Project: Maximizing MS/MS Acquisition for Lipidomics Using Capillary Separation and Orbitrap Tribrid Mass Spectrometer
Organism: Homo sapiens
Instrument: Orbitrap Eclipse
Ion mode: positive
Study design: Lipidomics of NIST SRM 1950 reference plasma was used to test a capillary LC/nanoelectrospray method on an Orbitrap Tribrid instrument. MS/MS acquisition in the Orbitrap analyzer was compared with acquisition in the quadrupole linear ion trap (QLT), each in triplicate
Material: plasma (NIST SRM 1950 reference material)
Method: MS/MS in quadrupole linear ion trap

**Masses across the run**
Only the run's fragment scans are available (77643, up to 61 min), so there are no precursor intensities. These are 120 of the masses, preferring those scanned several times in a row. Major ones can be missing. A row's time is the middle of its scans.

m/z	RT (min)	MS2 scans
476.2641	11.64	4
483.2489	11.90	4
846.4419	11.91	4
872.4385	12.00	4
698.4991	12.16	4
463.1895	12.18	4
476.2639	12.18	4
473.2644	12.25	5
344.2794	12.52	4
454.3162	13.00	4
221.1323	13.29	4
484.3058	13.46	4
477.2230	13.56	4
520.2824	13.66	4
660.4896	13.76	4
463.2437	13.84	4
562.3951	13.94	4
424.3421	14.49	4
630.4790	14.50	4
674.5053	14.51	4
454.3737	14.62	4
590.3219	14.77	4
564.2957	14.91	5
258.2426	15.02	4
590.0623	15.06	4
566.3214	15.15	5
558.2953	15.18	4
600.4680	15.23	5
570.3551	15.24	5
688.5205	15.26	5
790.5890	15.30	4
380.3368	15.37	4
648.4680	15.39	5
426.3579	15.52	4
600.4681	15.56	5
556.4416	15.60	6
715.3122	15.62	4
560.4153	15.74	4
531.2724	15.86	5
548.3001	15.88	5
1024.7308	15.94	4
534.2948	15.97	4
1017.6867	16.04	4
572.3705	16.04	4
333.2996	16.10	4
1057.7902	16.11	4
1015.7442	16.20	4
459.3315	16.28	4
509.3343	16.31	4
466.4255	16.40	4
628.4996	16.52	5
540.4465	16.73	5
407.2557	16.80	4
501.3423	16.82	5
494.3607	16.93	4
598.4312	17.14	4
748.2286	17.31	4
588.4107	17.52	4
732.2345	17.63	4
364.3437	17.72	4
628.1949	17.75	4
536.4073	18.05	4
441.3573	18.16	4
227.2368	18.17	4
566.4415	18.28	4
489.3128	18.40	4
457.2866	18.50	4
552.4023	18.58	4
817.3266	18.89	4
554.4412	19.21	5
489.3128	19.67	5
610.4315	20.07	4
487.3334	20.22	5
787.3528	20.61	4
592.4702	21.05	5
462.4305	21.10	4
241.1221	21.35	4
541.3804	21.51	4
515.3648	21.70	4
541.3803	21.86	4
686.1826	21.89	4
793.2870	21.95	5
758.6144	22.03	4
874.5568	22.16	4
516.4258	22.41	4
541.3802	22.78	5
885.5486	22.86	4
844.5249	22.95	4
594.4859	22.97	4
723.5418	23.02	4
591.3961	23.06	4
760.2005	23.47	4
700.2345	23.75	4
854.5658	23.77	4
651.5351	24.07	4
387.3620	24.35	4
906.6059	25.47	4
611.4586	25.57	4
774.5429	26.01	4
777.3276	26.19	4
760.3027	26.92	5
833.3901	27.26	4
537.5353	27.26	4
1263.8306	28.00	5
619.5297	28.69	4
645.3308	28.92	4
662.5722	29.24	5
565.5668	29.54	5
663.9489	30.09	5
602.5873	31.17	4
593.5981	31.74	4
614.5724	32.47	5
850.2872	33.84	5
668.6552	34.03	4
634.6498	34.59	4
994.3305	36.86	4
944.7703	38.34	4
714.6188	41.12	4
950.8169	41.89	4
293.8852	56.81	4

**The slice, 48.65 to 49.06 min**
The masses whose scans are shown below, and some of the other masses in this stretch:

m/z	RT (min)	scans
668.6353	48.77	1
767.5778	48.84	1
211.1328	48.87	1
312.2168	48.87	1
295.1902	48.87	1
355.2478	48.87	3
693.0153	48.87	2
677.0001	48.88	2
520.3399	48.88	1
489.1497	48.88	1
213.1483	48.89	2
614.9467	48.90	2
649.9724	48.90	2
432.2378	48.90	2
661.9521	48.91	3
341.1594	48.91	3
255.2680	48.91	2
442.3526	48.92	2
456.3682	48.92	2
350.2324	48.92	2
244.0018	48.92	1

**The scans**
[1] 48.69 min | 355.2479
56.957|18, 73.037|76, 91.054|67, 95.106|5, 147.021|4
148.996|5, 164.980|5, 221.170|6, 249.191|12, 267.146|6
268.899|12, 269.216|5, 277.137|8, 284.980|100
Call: Ion formula probably C20H35O5+. Another ion of the same compound would help confirm this. Some main peaks are unassigned, so the spectrum may be mixed.

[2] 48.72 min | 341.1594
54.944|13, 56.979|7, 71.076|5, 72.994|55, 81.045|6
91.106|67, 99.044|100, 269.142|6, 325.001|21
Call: Ion formula probably C17H25O7+. Some main peaks are unassigned, so the spectrum may be mixed.

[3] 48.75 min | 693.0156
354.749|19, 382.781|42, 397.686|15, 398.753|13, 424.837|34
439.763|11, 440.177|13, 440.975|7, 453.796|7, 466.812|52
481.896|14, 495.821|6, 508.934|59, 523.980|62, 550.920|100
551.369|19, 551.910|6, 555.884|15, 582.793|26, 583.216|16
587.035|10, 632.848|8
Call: Reads as inorganic or metal-containing ion.

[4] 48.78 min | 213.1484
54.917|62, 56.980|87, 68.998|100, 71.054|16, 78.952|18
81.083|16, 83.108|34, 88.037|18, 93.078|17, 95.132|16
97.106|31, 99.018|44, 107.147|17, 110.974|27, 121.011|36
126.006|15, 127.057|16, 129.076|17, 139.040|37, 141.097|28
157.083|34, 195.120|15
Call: Not annotated.

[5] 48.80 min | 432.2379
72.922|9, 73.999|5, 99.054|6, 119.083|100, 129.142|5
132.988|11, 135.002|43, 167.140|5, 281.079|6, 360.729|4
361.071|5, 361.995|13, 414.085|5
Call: Ion formula probably C24H34NO6+. Another ion of the same compound would help confirm this. Some main peaks are unassigned, so the spectrum may be mixed.

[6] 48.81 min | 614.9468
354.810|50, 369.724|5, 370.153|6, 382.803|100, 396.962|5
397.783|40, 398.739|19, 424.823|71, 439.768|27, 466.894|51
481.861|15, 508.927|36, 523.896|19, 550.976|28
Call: Reads as inorganic or metal-containing ion.

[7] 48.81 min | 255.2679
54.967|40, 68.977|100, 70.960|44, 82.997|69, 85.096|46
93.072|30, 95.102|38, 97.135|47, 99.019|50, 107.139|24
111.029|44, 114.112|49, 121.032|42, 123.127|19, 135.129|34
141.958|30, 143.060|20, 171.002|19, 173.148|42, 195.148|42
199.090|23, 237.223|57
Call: Unknown.

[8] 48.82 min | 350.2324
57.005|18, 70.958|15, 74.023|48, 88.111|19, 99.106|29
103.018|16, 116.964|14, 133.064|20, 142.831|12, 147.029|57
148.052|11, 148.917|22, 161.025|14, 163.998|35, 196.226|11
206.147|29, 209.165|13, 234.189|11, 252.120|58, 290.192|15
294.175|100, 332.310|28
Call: Ion formula probably C20H32NO4+. Some main peaks are unassigned, so the spectrum may be mixed.

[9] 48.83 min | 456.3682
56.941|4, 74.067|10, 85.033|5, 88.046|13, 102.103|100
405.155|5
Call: Candidate ion formulas, none certain: C26H50NO5+ 0.09.

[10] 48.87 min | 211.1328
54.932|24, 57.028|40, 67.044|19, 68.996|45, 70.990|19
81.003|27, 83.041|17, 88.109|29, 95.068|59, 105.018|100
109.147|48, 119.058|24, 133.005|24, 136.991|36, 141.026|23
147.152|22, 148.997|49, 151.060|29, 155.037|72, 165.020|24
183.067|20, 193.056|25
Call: Ion formula probably C12H19O3+. Some main peaks are unassigned, so the spectrum may be mixed.

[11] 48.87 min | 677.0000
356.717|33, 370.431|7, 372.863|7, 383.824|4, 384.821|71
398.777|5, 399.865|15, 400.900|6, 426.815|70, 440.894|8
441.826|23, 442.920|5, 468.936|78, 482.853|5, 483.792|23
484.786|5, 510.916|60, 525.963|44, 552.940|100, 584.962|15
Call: Reads as inorganic or metal-containing ion.

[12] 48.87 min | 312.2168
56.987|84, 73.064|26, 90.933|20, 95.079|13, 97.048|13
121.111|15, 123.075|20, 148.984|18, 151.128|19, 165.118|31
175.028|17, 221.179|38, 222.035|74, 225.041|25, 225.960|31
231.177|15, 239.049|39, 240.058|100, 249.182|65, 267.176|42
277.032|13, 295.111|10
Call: Ion formula probably C17H30NO4+. Some main peaks are unassigned, so the spectrum may be mixed.

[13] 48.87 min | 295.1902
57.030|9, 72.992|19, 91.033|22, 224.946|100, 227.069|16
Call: Reads as siloxane background ion. A better scan would help confirm this.

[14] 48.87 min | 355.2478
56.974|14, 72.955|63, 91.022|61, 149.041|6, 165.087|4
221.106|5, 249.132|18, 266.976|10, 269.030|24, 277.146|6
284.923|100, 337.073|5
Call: Reads as siloxane background ion. A better scan would help confirm this.

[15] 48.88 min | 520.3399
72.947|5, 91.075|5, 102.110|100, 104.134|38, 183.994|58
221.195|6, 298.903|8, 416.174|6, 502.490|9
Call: Ion formula probably C26H51NO7P+. Some main peaks are unassigned, so the spectrum may be mixed.

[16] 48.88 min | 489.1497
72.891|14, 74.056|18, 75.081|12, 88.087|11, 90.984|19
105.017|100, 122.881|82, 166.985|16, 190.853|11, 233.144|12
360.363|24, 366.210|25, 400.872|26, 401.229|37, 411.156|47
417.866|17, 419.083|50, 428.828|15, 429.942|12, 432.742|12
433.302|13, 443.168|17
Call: No confident match or formula.

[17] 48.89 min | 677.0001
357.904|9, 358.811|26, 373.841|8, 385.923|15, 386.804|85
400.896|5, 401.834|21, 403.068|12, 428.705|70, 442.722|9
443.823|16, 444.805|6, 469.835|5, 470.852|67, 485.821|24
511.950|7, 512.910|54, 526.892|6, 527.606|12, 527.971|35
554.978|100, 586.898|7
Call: Reads as inorganic or metal-containing ion.

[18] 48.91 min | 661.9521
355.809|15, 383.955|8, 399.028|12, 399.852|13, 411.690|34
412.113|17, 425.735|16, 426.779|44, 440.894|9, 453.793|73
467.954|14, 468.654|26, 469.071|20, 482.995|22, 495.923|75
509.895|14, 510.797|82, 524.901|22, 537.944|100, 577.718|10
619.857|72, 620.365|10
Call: Reads as inorganic or metal-containing ion.

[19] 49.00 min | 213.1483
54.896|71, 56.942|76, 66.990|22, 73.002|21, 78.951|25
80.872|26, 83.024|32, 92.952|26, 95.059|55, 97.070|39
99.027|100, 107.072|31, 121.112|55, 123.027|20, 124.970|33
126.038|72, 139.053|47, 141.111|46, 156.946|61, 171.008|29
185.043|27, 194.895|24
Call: Not annotated.

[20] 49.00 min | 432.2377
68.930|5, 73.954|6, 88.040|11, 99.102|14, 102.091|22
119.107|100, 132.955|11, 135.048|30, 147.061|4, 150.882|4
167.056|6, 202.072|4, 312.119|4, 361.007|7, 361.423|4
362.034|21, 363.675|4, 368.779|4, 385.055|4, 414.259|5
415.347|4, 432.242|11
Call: Unassigned.

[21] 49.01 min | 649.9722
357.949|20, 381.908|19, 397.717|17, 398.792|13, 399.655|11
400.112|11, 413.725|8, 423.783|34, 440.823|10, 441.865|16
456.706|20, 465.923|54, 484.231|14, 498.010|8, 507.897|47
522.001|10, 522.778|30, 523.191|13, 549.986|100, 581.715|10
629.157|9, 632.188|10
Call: Reads as inorganic or metal-containing ion.

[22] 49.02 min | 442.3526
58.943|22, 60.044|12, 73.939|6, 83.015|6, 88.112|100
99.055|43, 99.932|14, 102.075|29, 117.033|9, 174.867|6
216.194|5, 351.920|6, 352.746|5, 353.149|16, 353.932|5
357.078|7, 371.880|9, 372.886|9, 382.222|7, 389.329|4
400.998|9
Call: Ion formula probably C25H48NO5+.

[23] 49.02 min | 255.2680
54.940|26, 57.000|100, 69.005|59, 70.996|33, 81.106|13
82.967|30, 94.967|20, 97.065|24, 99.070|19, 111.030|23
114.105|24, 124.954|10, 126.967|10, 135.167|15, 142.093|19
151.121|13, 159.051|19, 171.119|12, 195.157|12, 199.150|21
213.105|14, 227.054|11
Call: No annotation.

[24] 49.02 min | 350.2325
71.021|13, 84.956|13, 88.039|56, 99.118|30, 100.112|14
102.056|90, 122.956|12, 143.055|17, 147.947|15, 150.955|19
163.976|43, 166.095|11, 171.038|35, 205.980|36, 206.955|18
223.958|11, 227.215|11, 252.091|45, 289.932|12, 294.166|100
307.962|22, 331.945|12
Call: Ion formula probably C20H32NO4+. Some main peaks are unassigned, so the spectrum may be mixed.

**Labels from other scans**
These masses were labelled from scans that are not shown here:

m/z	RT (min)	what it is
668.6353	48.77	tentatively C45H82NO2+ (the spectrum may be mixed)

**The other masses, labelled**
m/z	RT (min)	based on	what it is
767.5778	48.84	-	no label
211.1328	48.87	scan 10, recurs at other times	tentatively C12H19O3+ (the spectrum may be mixed) (perhaps background, or a peak's tail)
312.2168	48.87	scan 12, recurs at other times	tentatively C17H30NO4+ (the spectrum may be mixed) (perhaps background, or a peak's tail)
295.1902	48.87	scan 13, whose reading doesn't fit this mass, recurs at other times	no label (perhaps background, or a peak's tail)
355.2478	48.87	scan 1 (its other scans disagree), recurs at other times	tentatively C20H35O5+ (the spectrum may be mixed) (perhaps background, or a peak's tail)
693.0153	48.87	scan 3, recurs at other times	probably an inorganic or metal-containing ion (perhaps background, or a peak's tail)
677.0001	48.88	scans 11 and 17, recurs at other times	probably an inorganic or metal-containing ion (perhaps background, or a peak's tail)
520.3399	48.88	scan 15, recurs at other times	tentatively C26H51NO7P+ (the spectrum may be mixed) (perhaps background, or a peak's tail)
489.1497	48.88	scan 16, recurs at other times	no label (perhaps background, or a peak's tail)
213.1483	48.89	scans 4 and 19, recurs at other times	no label (perhaps background, or a peak's tail)
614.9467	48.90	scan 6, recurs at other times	probably an inorganic or metal-containing ion (perhaps background, or a peak's tail)
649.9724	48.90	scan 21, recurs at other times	probably an inorganic or metal-containing ion (perhaps background, or a peak's tail)
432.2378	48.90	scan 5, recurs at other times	tentatively C24H34NO6+ (the spectrum may be mixed) (perhaps background, or a peak's tail)
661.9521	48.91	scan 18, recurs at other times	probably an inorganic or metal-containing ion (perhaps background, or a peak's tail)
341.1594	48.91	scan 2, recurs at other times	tentatively C17H25O7+ (the spectrum may be mixed) (perhaps background, or a peak's tail)
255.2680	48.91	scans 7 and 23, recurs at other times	no label (perhaps background, or a peak's tail)
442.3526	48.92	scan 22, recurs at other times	tentatively C25H48NO5+ (perhaps background, or a peak's tail)
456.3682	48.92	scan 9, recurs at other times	no label (perhaps background, or a peak's tail)
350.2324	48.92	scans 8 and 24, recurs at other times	tentatively C20H32NO4+ (the spectrum may be mixed) (perhaps background, or a peak's tail)
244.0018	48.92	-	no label